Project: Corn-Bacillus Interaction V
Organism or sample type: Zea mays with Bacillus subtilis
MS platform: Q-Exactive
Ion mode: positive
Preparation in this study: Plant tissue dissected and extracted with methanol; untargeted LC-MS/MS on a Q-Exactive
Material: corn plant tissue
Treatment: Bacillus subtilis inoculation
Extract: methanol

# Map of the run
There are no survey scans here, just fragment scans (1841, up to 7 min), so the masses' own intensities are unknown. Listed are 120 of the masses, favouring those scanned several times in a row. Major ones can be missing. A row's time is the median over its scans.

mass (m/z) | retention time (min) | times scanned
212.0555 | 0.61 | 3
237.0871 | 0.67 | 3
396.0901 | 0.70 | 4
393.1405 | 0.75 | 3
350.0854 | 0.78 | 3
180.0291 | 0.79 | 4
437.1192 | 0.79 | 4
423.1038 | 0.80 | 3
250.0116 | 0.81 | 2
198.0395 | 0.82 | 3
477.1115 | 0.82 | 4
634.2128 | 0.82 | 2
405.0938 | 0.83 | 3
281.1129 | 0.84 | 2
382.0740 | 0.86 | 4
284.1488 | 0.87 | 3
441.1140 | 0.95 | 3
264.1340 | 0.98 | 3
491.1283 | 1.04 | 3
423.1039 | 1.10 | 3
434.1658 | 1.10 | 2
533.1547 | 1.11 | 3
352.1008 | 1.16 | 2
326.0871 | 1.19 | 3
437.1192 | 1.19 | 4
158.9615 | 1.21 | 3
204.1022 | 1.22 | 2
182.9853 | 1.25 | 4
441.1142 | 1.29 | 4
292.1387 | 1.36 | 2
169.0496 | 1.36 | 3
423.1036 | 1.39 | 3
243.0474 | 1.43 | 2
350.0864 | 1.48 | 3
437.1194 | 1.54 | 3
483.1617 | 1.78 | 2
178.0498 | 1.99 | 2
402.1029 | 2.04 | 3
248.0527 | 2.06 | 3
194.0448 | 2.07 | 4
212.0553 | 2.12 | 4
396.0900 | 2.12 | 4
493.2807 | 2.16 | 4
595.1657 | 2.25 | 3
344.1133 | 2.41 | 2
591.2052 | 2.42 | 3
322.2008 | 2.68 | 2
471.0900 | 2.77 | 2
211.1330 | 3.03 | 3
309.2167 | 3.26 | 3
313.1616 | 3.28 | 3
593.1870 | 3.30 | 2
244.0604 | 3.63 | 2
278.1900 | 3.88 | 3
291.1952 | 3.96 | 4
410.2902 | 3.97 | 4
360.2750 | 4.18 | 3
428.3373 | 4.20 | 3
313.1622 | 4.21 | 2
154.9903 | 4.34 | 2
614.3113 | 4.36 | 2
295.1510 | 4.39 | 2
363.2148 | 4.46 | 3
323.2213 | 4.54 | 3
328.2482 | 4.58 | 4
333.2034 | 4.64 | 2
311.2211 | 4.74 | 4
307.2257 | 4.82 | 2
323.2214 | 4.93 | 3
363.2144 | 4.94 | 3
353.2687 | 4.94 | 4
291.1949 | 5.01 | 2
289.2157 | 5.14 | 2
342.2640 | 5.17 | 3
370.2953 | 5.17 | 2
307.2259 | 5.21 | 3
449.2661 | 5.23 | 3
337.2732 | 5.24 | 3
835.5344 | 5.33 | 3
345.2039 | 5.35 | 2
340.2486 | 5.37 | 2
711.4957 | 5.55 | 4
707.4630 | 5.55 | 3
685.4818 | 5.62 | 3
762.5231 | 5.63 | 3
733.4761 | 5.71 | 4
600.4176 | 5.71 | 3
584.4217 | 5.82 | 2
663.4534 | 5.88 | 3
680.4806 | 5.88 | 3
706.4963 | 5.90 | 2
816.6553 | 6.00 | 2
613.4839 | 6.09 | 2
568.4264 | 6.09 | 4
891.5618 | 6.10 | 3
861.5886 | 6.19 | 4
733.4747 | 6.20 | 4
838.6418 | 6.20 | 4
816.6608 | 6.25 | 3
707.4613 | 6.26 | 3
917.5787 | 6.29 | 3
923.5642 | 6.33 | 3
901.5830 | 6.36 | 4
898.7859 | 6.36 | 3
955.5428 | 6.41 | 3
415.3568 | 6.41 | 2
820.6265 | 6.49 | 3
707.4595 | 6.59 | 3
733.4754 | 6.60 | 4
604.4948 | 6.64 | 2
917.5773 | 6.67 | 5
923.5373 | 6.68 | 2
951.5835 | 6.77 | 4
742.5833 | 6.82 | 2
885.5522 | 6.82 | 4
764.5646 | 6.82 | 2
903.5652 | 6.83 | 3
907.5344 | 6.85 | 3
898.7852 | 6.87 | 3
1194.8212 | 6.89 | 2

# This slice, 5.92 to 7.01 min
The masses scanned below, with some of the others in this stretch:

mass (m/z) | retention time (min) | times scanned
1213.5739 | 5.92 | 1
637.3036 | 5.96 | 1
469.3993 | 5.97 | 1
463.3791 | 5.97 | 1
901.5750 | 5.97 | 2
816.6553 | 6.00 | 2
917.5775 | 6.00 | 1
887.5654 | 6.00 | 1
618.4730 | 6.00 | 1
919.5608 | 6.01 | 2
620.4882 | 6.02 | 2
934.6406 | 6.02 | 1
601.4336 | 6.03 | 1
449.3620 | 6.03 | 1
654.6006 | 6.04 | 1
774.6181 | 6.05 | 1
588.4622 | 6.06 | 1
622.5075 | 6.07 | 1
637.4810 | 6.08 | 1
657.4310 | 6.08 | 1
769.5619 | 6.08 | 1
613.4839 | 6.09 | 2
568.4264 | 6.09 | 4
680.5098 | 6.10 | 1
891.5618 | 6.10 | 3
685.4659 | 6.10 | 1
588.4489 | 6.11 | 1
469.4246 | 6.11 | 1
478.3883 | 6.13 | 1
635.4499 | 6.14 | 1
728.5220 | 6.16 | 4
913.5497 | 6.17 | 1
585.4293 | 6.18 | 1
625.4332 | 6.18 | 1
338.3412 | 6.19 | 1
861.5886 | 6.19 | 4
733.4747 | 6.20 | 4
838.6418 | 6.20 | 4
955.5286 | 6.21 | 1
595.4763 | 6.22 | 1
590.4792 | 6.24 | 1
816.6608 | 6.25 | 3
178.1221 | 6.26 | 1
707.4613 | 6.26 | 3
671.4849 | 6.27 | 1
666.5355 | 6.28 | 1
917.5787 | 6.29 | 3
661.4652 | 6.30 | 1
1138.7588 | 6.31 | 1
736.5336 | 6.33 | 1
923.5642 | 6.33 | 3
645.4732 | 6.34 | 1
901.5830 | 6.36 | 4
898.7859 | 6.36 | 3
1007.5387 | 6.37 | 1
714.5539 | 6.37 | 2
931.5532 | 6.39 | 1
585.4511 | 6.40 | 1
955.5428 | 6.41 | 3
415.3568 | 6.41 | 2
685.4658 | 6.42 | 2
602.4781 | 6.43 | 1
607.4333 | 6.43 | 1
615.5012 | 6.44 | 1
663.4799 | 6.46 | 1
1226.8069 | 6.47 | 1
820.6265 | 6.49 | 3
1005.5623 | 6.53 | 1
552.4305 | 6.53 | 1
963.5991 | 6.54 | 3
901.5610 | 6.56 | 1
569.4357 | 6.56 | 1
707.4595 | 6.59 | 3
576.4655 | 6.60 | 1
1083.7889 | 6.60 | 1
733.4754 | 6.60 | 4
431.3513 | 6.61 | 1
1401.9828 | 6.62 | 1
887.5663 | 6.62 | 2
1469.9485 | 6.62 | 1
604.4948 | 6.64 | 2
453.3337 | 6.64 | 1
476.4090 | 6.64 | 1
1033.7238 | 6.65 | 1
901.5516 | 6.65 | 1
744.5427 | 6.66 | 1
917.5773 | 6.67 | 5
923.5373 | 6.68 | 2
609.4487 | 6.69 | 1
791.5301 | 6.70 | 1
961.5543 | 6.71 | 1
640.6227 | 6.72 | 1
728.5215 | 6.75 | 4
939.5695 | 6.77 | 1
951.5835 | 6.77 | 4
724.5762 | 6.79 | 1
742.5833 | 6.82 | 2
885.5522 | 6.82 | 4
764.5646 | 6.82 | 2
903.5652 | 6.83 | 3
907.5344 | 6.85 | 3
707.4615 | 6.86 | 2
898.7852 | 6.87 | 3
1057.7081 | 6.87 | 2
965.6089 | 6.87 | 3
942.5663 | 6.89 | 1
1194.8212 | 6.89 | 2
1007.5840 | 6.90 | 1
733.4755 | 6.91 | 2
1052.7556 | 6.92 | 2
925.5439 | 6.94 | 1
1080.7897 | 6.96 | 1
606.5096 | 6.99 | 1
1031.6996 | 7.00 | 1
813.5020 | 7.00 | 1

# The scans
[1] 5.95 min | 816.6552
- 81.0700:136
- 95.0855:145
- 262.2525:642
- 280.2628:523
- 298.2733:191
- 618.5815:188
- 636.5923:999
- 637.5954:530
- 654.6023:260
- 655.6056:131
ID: Tentatively the lipid HexCer 40:1;O4 (C46H89NO10, [M+H]+).
Assigned peaks: m/z 81.0700 C6H9+; m/z 95.0855 C7H11+; m/z 262.2525 C18H32N+; m/z 280.2628 C18H34NO+; m/z 298.2733 C18H36NO2+; m/z 618.5815 C40H76NO3+ (loss of C6H14O7); m/z 636.5923 C40H78NO4+ (loss of C6H12O6); m/z 654.6023 C40H80NO5+ (loss of C6H10O5); m/z 655.6056 C44H79O3+

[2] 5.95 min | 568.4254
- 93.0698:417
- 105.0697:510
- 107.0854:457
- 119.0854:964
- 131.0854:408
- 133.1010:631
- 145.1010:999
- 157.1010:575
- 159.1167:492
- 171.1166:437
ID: Low-mass fragments fit 171.1166 C13H15+, 159.1167 C12H15+, 157.1010 C12H13+, 145.1010 C11H13+, 133.1010 C10H13+, 131.0854 C10H11+, 119.0854 C9H11+, 107.0854 C8H11+, 105.0697 C8H9+, 93.0698 C7H9+. Candidate ion formulas, none certain: C38H54N3O+ 0.25.

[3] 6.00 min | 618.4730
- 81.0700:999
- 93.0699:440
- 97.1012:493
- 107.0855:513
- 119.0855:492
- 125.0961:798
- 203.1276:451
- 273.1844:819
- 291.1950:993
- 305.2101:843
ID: Candidate ion formulas, none certain: C37H64NO6+ 0.82. The first would be C37H60O6 as [M+NH4]+. Under C37H64NO6+: peaks explained: 305.2101 C19H29O3+, 291.1950 C18H27O3+, 273.1844 C18H25O2+, 203.1276 C10H19O4+, 125.0961 C8H13O+, 119.0855 C9H11+, 107.0855 C8H11+, 97.1012 C7H13+, 93.0699 C7H9+, 81.0700 C6H9+.

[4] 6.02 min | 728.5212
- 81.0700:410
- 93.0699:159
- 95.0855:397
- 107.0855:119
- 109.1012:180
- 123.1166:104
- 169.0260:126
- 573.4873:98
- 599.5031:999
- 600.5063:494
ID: [M+NH4]+ of C40H71O8P; probably CCCCCC=CCC=CCCCCCCCC(=O)OCC(COP(=O)(O)OC)OC(=O)CCCCCCCC=CCC=CCCCCC or a near isomer.
Assigned peaks: m/z 81.0700 C6H9+; m/z 93.0699 C7H9+; m/z 95.0855 C7H11+; m/z 107.0855 C8H11+; m/z 109.1012 C8H13+; m/z 123.1166 C9H15+; m/z 169.0260 C4H10O5P+; m/z 573.4873 C37H65O4+ (loss of C3H10NO4P); m/z 599.5031 C39H67O4+

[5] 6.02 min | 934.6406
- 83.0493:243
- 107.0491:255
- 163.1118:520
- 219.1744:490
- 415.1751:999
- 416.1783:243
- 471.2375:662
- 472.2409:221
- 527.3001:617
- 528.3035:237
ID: [M+NH4]+ of C56H84O10, probably CC(C)(C)c1cc(CCC(=O)OCC(CO)(COC(=O)CCc2cc(C(C)(C)C)c(O)c(C(C)(C)C)c2)COC(=O)CCc2cc(C(C)(C)C)c(O)c(C(C)(C)C)c2)cc(C(C)(C)C)c1O.
Assigned peaks: m/z 83.0493 C5H7O+; m/z 107.0491 C7H7O+ hydroxybenzyl; m/z 163.1118 C11H15O+; m/z 219.1744 C15H23O+ from *Cc1cc(C(C)(C)C)c(O)c(C(C)(C)C)c1; m/z 415.1751 C23H27O7+; m/z 471.2375 C27H35O7+; m/z 527.3001 C31H43O7+
Chance of each structure for C56H84O10 [M+NH4]+: CC(C)(C)c1cc(CCC(=O)OCC(CO)(COC(=O)CCc2cc(C(C)(C)C)c(O)c(C(C)(C)C)c2)COC(=O)CCc2cc(C(C)(C)C)c(O)c(C(C)(C)C)c2)cc(C(C)(C)C)c1O (75%); none of these (25%)

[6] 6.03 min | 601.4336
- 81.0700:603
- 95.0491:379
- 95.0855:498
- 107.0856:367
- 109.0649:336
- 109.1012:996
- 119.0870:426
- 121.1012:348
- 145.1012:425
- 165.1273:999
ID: Low-mass fragments fit 145.1012 C11H13+, 121.1012 C9H13+, 109.1012 C8H13+, 109.0649 C7H9O+, 107.0856 C8H11+, 95.0855 C7H11+, 95.0491 C6H7O+, 81.0700 C6H9+. Candidate ion formulas, none certain: C33H61O9+ 0.12.

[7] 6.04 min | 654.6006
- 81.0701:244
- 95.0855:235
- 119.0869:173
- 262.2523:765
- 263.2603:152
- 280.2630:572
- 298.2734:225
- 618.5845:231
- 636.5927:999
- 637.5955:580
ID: Tentatively the lipid Cer 40:1;O4 (C40H79NO5, [M+H]+). A better scan would help confirm this.
Assigned peaks: m/z 81.0701 C6H9+; m/z 95.0855 C7H11+; m/z 262.2523 C18H32N+; m/z 280.2630 C18H34NO+; m/z 298.2734 C18H36NO2+; m/z 618.5845 C40H76NO3+ (loss of 2 H2O); m/z 636.5927 C40H78NO4+ (loss of H2O)

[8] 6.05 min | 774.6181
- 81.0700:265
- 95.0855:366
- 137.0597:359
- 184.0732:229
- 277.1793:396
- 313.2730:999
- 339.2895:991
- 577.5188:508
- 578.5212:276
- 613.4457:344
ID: Low-mass fragments fit 95.0855 C7H11+, 81.0700 C6H9+.

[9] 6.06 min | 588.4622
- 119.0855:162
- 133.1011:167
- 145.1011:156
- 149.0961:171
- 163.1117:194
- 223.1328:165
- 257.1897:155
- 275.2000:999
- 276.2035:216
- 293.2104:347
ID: Ion formula probably C36H62NO5+.
Assigned peaks: m/z 119.0855 C9H11+; m/z 133.1011 C10H13+; m/z 145.1011 C11H13+; m/z 149.0961 C10H13O+; m/z 163.1117 C11H15O+; m/z 223.1328 C13H19O3+; m/z 257.1897 C18H25O+; m/z 275.2000 C18H27O2+; m/z 293.2104 C18H29O3+

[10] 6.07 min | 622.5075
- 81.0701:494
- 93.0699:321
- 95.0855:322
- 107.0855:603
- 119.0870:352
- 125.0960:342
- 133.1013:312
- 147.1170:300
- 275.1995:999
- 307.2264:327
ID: Low-mass fragments fit 147.1170 C11H15+, 133.1013 C10H13+, 125.0960 C8H13O+, 107.0855 C8H11+, 95.0855 C7H11+, 93.0699 C7H9+, 81.0701 C6H9+.

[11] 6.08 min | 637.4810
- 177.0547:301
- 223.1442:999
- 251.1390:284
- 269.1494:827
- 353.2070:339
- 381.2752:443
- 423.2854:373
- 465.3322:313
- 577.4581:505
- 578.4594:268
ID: Ion formula probably C39H66NaO5+. This ion alone may not settle the call.

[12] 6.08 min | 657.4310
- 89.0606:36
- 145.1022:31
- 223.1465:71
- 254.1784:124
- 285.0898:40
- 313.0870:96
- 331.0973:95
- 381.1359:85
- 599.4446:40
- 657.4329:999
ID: Ion formula probably C37H62NaO8+. This ion alone may not settle the call.

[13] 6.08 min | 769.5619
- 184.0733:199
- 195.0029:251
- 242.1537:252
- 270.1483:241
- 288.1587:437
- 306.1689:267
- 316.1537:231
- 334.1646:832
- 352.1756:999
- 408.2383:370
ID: No confident match or formula.

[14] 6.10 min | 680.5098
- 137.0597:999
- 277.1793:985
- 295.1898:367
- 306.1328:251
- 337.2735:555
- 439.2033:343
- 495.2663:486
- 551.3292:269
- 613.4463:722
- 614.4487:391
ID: Ion formula probably C39H70NO8+.
Assigned peaks: m/z 137.0597 C8H9O2+; m/z 277.1793 C17H25O3+; m/z 295.1898 C17H27O4+; m/z 306.1328 C16H20NO5+; m/z 337.2735 C21H37O3+; m/z 613.4463 C38H61O6+

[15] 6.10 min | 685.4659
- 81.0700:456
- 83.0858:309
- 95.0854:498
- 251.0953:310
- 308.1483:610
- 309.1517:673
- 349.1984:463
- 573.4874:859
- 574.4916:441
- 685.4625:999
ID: Ion formula probably C39H66NaO8+. This ion alone may not settle the call.

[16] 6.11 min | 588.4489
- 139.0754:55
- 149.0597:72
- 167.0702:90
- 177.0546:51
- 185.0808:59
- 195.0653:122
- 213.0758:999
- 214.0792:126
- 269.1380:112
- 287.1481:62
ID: Ion C32H62NO8+, likely [M+NH4]+ of C32H58O8; structure open.
Assigned peaks: m/z 139.0754 C8H11O2+; m/z 149.0597 C9H9O2+; m/z 167.0702 C9H11O3+; m/z 177.0546 C10H9O3+; m/z 185.0808 C9H13O4+; m/z 195.0653 C10H11O4+; m/z 213.0758 C10H13O5+; m/z 269.1380 C14H21O5+; m/z 287.1481 C14H23O6+
Chance of each structure for C32H58O8 [M+NH4]+: tris(2-ethylhexyl) 2-acetyloxypropane-1,2,3-tricarboxylate, CCCCC(CC)COC(=O)CC(CC(=O)OCC(CC)CCCC)(OC(C)=O)C(=O)OCC(CC)CCCC (27%); none of these (73%)

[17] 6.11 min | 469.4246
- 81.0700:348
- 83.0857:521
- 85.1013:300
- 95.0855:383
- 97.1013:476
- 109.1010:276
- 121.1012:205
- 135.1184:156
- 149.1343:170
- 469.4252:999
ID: Tentatively the lipid MG 26:1 (C29H56O4, [M+H]+).
Assigned peaks: m/z 81.0700 C6H9+; m/z 83.0857 C6H11+; m/z 85.1013 C6H13+; m/z 95.0855 C7H11+; m/z 97.1013 C7H13+; m/z 109.1010 C8H13+; m/z 121.1012 C9H13+; m/z 469.4252 precursor

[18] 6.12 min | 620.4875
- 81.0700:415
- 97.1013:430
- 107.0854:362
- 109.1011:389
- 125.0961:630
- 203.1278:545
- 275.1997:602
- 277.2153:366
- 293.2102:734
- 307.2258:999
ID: Low-mass fragments fit 125.0961 C8H13O+, 109.1011 C8H13+, 107.0854 C8H11+, 97.1013 C7H13+, 81.0700 C6H9+.

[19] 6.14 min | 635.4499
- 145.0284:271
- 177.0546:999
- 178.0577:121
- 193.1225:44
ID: [M+H]+ of C37H62O8; a weak lead is COc1cc(C=CC(=O)OCCCCCCCCCCCCCCCCCCCCCCCC(=O)OCC(O)CO)ccc1O or something close to it.
Assigned peaks: m/z 145.0284 C9H5O2+; m/z 177.0546 C10H9O3+; m/z 193.1225 C12H17O2+
Chance of each structure for C37H62O8 [M+H]+: COc1cc(C=CC(=O)OCCCCCCCCCCCCCCCCCCCCCCCC(=O)OCC(O)CO)ccc1O (24%); COc1cc(C=CC(=O)OCC(O)COC(=O)CCCCCCCCCCCCCCCCCCCCCCCO)ccc1O (in silico) (3%); none of these (73%)

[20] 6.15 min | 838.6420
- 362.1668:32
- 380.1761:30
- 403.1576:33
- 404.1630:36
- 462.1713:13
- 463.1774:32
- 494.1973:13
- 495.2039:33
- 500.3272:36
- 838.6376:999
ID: Ion formula probably C46H89NNaO10+. This ion alone may not settle the call.

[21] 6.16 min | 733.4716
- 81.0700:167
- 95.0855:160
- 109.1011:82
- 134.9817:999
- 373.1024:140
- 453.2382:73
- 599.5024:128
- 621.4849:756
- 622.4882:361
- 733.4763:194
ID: Low-mass fragments fit 109.1011 C8H13+, 95.0855 C7H11+, 81.0700 C6H9+.

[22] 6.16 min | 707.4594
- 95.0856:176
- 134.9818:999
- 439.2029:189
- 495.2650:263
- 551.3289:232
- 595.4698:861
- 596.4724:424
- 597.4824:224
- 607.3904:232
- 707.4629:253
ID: Ion formula probably C38H69NaO8P+. A better scan would help confirm this.

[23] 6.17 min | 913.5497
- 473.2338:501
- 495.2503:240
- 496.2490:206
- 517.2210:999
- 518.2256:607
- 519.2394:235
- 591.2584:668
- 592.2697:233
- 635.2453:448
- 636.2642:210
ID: Unassigned.

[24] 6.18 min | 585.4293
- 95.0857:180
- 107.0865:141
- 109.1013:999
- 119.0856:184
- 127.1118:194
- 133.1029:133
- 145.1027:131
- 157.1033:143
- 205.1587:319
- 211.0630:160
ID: [M+H]+ of C40H56O3; a weak lead is Antheraxanthin, CC(C=CC=C(C)C=CC1=C(C)CC(O)CC1(C)C)=CC=CC=C(C)C=CC=C(C)C=CC12OC1(C)CC(O)CC2(C)C or something close to it. A better scan would help confirm this.
Assigned peaks: m/z 95.0857 C7H11+; m/z 107.0865 C8H11+; m/z 109.1013 C8H13+; m/z 119.0856 C9H11+; m/z 127.1118 C8H15O+; m/z 205.1587 C14H21O+

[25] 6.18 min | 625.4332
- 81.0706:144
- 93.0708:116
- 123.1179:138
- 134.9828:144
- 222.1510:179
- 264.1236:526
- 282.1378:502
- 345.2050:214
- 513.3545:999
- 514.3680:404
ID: Low-mass fragments fit 81.0706 C6H9+.

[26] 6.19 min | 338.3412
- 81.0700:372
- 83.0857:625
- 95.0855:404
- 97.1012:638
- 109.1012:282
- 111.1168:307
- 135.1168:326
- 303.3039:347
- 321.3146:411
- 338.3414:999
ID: Ion C22H44NO+, likely [M+H]+ of C22H43NO; structure open.
Assigned peaks: m/z 81.0700 C6H9+; m/z 83.0857 C6H11+; m/z 95.0855 C7H11+; m/z 97.1012 C7H13+; m/z 109.1012 C8H13+; m/z 111.1168 C8H15+; m/z 135.1168 C10H15+; m/z 303.3039 C22H39+ (loss of H2O + NH3); m/z 321.3146 C22H41O+ (loss of NH3); m/z 338.3414 precursor

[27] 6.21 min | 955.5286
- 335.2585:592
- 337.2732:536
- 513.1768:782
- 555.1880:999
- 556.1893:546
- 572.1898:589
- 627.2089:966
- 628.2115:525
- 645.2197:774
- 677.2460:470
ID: No confident match or formula.

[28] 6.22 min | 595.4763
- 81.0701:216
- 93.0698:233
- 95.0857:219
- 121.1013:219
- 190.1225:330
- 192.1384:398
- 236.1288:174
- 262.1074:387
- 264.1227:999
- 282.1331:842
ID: Low-mass fragments fit 121.1013 C9H13+, 95.0857 C7H11+, 93.0698 C7H9+, 81.0701 C6H9+.

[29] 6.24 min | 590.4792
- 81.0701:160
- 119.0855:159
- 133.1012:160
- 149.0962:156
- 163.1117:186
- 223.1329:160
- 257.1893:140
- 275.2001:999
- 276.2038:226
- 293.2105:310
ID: Ion C36H64NO5+, likely [M+NH4]+ of C36H60O5; structure open. A better scan would help confirm this.
Assigned peaks: m/z 81.0701 C6H9+; m/z 119.0855 C9H11+; m/z 133.1012 C10H13+; m/z 149.0962 C10H13O+; m/z 163.1117 C11H15O+; m/z 223.1329 C13H19O3+; m/z 257.1893 C18H25O+; m/z 275.2001 C18H27O2+; m/z 293.2105 C18H29O3+

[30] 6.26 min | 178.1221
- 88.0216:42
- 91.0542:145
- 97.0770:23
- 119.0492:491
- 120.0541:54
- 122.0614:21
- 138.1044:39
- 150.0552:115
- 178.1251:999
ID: Precursor loses C3H9N to 119.0492. Candidate ion formulas, none certain: C11H16NO+ 0.56. The first would be C11H15NO as [M+H]+. Under C11H16NO+: fragment formulas: 119.0492 C8H7O+, 91.0542 C7H7+.

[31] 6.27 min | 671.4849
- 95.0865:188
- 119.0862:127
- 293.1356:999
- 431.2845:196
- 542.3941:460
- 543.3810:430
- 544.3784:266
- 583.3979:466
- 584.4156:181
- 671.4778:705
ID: Low-mass fragments fit 119.0862 C9H11+.

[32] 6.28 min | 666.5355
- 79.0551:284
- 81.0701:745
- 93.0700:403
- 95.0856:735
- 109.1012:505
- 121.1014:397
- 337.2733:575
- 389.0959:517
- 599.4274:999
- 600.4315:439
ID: Low-mass fragments fit 121.1014 C9H13+, 109.1012 C8H13+, 95.0856 C7H11+, 93.0700 C7H9+, 81.0701 C6H9+.

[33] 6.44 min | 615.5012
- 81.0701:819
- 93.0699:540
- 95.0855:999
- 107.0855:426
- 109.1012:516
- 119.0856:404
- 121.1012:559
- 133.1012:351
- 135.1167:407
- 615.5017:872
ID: Ion C39H67O5+, likely [M+H]+ of C39H66O5; structure open. Likely class: Glycerolipids.
Assigned peaks: m/z 81.0701 C6H9+; m/z 93.0699 C7H9+; m/z 95.0855 C7H11+; m/z 107.0855 C8H11+; m/z 109.1012 C8H13+; m/z 119.0856 C9H11+; m/z 121.1012 C9H13+; m/z 133.1012 C10H13+; m/z 135.1167 C10H15+; m/z 615.5017 precursor

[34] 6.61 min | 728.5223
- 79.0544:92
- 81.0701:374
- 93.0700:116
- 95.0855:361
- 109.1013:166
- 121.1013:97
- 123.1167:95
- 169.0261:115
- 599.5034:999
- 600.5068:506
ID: Ion formula probably C40H75NO8P+.
Assigned peaks: m/z 79.0544 C6H7+; m/z 81.0701 C6H9+; m/z 93.0700 C7H9+; m/z 95.0855 C7H11+; m/z 109.1013 C8H13+; m/z 121.1013 C9H13+; m/z 123.1167 C9H15+; m/z 169.0261 C4H10O5P+; m/z 599.5034 C39H67O4+

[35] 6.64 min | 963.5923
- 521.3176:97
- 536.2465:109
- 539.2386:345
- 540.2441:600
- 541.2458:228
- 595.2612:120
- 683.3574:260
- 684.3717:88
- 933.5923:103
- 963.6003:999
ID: No annotation.

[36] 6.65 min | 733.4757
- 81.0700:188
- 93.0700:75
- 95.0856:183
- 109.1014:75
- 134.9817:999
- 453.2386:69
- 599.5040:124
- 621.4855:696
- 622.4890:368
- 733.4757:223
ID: [M+Na]+ of C40H71O8P; a weak lead is CCCCCC=CCC=CCCCCCCCC(=O)OCC(COP(=O)(O)OC)OC(=O)CCCCCCCC=CCC=CCCCCC or something close to it. A better scan would help confirm this.
Assigned peaks: m/z 81.0700 C6H9+; m/z 93.0700 C7H9+; m/z 95.0856 C7H11+; m/z 109.1014 C8H13+; m/z 134.9817 CH5NaO4P+; m/z 599.5040 C39H67O4+ (loss of CH4NaO4P); m/z 733.4757 precursor

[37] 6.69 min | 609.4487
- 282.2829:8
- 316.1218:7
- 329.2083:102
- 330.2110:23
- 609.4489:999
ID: Composition C37H62NaO5+; not identified further. This ion alone may not settle the call.
Assigned peaks: m/z 329.2083 C19H30NaO3+; m/z 609.4489 precursor

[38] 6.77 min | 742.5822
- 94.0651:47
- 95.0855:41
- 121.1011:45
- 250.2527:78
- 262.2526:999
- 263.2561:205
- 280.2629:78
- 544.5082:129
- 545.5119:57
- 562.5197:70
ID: [M+H]+ of HexCer 36:2;O3, C42H79NO9.
Assigned peaks: m/z 94.0651 C6H8N+; m/z 95.0855 C7H11+; m/z 121.1011 C9H13+; m/z 250.2527 C17H32N+; m/z 262.2526 C18H32N+; m/z 280.2629 C18H34NO+; m/z 544.5082 C36H66NO2+ (loss of C6H14O7); m/z 562.5197 C36H68NO3+ (loss of C6H12O6)

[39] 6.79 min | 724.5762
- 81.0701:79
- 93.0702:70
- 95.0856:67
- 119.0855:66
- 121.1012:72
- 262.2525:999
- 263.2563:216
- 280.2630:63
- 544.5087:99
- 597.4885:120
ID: Tentative: HexCer 18:2;O2/18:1 (C42H77NO8, [M+H]+). Belongs to hexosylceramide.
Assigned peaks: m/z 93.0702 C7H9+; m/z 95.0856 C7H11+; m/z 119.0855 C9H11+; m/z 121.1012 C9H13+; m/z 262.2525 C18H32N+; m/z 280.2630 C18H34NO+; m/z 544.5087 C36H66NO2+ (loss of C6H12O6)

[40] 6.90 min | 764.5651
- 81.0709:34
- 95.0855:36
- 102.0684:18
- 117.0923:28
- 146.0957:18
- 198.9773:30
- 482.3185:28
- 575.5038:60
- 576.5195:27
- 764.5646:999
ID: Elutes with scan 38, and the two masses fit one molecule, C42H79NO9, as [M+H]+ there and [M+Na]+ here. Probably HexCer 36:2;O3, C42H79NO9, as [M+Na]+. A better scan would help confirm this.
Assigned peaks: m/z 95.0855 C7H11+; m/z 146.0957 C10H12N+; m/z 575.5038 C37H67O4+ (loss of C5H12NNaO5); m/z 576.5195 C33H70NO6+ (loss of C9H9NaO3); m/z 764.5646 precursor

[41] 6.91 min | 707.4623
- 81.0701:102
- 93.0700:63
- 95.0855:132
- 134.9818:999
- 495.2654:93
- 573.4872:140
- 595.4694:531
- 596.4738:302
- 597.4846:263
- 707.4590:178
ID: [M+Na]+ of C38H69O8P; probably CCC=CCC=CCC=CCCCCCCCC(=O)OC(COC(=O)CCCCCCCCCCCCCCC)COP(=O)(O)OC or a near isomer. This ion alone may not settle the call.
Assigned peaks: m/z 81.0701 C6H9+; m/z 93.0700 C7H9+; m/z 95.0855 C7H11+; m/z 134.9818 CH5NaO4P+; m/z 597.4846 C37H66NaO4+ (loss of CH3O4P); m/z 707.4590 precursor

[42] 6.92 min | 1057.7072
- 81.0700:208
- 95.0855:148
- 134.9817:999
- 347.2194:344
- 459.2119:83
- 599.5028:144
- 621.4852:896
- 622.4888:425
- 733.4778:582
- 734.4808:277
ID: Low-mass fragments fit 95.0855 C7H11+, 81.0700 C6H9+.

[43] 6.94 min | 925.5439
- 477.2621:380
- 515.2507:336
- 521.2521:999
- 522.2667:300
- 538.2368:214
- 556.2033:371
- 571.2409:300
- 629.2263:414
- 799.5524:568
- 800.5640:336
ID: [M+Na]+ of C55H74N4O7; a weak lead is C=Cc1c(C)c2cc3nc(c4c5nc(cc6[nH]c(cc1[nH]2)c(C)c6CC)C(C)=C5C(=O)OC4(O)C(=O)OC)C(CCC(=O)OCC=C(C)CCCC(C)CCCC(C)CCCC(C)C)C3C or something close to it. Likely class: Tetrapyrroles and derivatives. This ion alone may not settle the call.
Assigned peaks: m/z 556.2033 C29H31N3NaO7+; m/z 571.2409 C31H36N2NaO7+; m/z 629.2263 C36H34N2NaO7+; m/z 800.5640 C54H74NO4+ (loss of CN3NaO3)

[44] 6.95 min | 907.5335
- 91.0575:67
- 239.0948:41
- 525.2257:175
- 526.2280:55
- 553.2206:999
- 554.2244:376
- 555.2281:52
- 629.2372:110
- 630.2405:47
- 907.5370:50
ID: Ion formula probably C55H72N4NaO6+.
Chance of each structure for C55H72N4O6 [M+Na]+: Pheophytin-b, C=Cc1c(C)c2cc3nc(c4c5[nH]c(cc6nc(cc1[nH]2)C(C=O)=C6CC)c(C)c5C(=O)C4C(=O)OC)C(CCC(=O)OCC=C(C)CCCC(C)CCCC(C)CCCC(C)C)C3C (13%); none of these (87%)

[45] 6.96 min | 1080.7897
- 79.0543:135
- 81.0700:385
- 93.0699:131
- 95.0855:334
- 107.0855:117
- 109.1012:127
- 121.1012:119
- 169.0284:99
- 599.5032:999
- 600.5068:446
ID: Low-mass fragments fit 121.1012 C9H13+, 109.1012 C8H13+, 107.0855 C8H11+, 95.0855 C7H11+, 93.0699 C7H9+, 81.0700 C6H9+, 79.0543 C6H7+.

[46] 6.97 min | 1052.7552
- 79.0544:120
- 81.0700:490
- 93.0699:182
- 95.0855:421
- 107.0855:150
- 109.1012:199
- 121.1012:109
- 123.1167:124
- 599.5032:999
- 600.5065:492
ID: Low-mass fragments fit 123.1167 C9H15+, 121.1012 C9H13+, 109.1012 C8H13+, 107.0855 C8H11+, 95.0855 C7H11+, 93.0699 C7H9+, 81.0700 C6H9+, 79.0544 C6H7+.

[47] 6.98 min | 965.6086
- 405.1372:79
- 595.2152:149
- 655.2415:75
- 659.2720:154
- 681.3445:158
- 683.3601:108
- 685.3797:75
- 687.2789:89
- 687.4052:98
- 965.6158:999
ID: No annotation.

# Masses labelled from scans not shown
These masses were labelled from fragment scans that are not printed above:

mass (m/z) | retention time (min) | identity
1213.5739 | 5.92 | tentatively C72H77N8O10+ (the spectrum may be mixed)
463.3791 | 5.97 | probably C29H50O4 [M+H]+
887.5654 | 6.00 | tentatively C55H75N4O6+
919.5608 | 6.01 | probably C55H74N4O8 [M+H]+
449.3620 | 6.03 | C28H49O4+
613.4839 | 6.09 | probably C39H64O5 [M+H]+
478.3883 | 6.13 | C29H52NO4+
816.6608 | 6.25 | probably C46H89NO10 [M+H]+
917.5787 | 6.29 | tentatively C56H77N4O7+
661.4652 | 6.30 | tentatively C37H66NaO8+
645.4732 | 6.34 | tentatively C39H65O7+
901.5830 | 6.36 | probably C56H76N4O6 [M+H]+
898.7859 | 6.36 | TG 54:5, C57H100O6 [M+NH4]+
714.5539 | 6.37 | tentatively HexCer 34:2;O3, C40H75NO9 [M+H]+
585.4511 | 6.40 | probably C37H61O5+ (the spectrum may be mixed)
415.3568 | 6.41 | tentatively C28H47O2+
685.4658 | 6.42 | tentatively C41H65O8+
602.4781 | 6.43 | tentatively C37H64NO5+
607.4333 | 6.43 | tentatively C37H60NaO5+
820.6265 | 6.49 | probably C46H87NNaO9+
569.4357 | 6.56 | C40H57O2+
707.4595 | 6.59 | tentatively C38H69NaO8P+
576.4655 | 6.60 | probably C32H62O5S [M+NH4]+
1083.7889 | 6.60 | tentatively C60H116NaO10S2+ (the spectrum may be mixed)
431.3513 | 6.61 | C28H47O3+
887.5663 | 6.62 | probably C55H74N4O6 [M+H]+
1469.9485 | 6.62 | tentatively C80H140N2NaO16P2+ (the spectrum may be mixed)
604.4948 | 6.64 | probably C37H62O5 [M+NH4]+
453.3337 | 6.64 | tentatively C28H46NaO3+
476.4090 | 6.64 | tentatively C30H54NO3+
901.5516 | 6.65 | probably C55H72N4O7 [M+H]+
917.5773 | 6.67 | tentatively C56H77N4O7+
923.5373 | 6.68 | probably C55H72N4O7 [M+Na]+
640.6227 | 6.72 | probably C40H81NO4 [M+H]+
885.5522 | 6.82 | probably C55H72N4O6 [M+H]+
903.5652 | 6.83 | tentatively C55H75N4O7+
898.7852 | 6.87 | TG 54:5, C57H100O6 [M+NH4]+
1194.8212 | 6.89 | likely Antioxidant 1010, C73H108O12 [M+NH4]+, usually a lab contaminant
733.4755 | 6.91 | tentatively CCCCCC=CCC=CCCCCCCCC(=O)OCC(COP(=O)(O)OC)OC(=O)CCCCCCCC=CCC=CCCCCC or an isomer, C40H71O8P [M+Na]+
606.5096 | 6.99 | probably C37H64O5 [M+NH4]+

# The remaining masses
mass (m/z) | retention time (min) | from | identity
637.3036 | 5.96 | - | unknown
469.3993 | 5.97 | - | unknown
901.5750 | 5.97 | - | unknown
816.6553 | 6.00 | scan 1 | tentatively HexCer 40:1;O4, C46H89NO10 [M+H]+
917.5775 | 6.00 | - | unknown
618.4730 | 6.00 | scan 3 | unknown
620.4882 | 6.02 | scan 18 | unknown
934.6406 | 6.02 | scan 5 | likely CC(C)(C)c1cc(CCC(=O)OCC(CO)(COC(=O)CCc2cc(C(C)(C)C)c(O)c(C(C)(C)C)c2)COC(=O)CCc2cc(C(C)(C)C)c(O)c(C(C)(C)C)c2)cc(C(C)(C)C)c1O, C56H84O10 [M+NH4]+, usually a lab contaminant
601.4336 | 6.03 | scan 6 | unknown
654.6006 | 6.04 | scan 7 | tentatively Cer 40:1;O4, C40H79NO5 [M+H]+
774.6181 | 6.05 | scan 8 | unknown
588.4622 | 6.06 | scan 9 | tentatively C36H62NO5+
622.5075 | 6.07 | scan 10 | unknown
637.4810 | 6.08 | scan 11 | tentatively C39H66NaO5+
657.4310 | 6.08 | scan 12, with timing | probably [M+Na]+ of the molecule that gives 635.4499 (C37H62O8)
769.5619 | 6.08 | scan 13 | unknown
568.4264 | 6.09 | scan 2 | unknown
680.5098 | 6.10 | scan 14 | tentatively C39H70NO8+
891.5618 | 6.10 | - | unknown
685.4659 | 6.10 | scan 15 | tentatively C39H66NaO8+
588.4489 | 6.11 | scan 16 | probably C32H58O8 [M+NH4]+
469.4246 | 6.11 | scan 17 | tentatively MG 26:1, C29H56O4 [M+H]+
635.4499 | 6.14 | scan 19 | tentatively COc1cc(C=CC(=O)OCCCCCCCCCCCCCCCCCCCCCCCC(=O)OCC(O)CO)ccc1O or an isomer, C37H62O8 [M+H]+
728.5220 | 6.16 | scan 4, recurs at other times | likely CCCCCC=CCC=CCCCCCCCC(=O)OCC(COP(=O)(O)OC)OC(=O)CCCCCCCC=CCC=CCCCCC or an isomer, C40H71O8P [M+NH4]+ (perhaps background, or a peak's tail)
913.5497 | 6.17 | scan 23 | unknown
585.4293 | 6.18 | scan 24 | tentatively Antheraxanthin or an isomer, C40H56O3 [M+H]+
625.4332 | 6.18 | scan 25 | unknown
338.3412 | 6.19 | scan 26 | probably C22H43NO [M+H]+
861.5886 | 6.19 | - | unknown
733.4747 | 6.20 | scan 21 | unknown
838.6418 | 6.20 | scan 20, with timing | probably [M+Na]+ of the molecule that gives 816.6608 (C46H89NO10)
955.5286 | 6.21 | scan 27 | unknown
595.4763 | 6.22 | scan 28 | unknown
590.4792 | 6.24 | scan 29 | probably C36H60O5 [M+NH4]+
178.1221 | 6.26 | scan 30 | unknown
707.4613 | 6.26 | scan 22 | tentatively C38H69NaO8P+
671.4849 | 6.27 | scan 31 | unknown
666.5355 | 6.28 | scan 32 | unknown
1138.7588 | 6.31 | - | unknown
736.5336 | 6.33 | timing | probably [M+Na]+ of the molecule that gives 714.5539 (tentatively HexCer 34:2;O3)
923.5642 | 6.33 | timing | probably [M+Na]+ of the molecule that gives 901.5830 (C56H76N4O6)
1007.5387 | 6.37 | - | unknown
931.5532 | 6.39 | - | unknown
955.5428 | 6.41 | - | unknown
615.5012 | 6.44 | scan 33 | probably C39H66O5 [M+H]+
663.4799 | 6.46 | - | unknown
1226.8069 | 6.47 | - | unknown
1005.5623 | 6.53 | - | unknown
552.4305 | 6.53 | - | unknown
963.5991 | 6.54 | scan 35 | unknown
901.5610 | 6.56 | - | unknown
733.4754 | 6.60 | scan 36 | tentatively CCCCCC=CCC=CCCCCCCCC(=O)OCC(COP(=O)(O)OC)OC(=O)CCCCCCCC=CCC=CCCCCC or an isomer, C40H71O8P [M+Na]+
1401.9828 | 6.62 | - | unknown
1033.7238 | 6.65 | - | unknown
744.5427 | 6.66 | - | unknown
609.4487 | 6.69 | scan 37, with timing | probably [M+Na]+ of the molecule that gives 604.4948 (C37H62O5)
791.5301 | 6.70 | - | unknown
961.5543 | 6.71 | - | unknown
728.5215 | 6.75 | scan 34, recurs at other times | tentatively C40H75NO8P+ (perhaps background, or a peak's tail)
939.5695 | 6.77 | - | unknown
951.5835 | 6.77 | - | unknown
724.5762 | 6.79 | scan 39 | tentatively HexCer 18:2;O2/18:1 or an isomer, C42H77NO8 [M+H]+
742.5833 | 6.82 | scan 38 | HexCer 36:2;O3, C42H79NO9 [M+H]+
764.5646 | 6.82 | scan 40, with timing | probably [M+Na]+ of the molecule that gives 742.5833 (HexCer 36:2;O3)
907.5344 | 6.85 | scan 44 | tentatively C55H72N4NaO6+
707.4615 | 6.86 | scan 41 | likely CCC=CCC=CCC=CCCCCCCCC(=O)OC(COC(=O)CCCCCCCCCCCCCCC)COP(=O)(O)OC or an isomer, C38H69O8P [M+Na]+
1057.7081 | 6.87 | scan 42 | unknown
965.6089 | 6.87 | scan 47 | unknown
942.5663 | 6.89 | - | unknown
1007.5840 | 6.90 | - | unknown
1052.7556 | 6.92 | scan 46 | unknown
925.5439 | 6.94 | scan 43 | tentatively C=Cc1c(C)c2cc3nc(c4c5nc(cc6[nH]c(cc1[nH]2)c(C)c6CC)C(C)=C5C(=O)OC4(O)C(=O)OC)C(CCC(=O)OCC=C(C)CCCC(C)CCCC(C)CCCC(C)C)C3C or an isomer, C55H74N4O7 [M+Na]+
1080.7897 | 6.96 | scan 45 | unknown
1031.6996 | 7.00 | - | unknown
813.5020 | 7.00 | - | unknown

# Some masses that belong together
- At 6.14 min, 2 masses probably come from one molecule, tentatively COc1cc(C=CC(=O)OCCCCCCCCCCCCCCCCCCCCCCCC(=O)OCC(O)CO)ccc1O or an isomer (C37H62O8): 635.4499 [M+H]+ and 657.4310 [M+Na]+.
- At 6.25 min, 2 masses probably come from one molecule, C46H89NO10: 816.6608 [M+H]+ and 838.6418 [M+Na]+.
- At 6.36 min, 2 masses probably come from one molecule, C56H76N4O6: 901.5830 [M+H]+ and 923.5642 [M+Na]+.
- At 6.37 min, 2 masses probably come from one molecule, tentatively HexCer 34:2;O3 (C40H75NO9): 714.5539 [M+H]+ and 736.5336 [M+Na]+.
- At 6.64 min, 2 masses probably come from one molecule, C37H62O5: 604.4948 [M+NH4]+ and 609.4487 [M+Na]+.
- At 6.82 min, 2 masses probably come from one molecule, HexCer 36:2;O3 (C42H79NO9): 742.5833 [M+H]+ and 764.5646 [M+Na]+.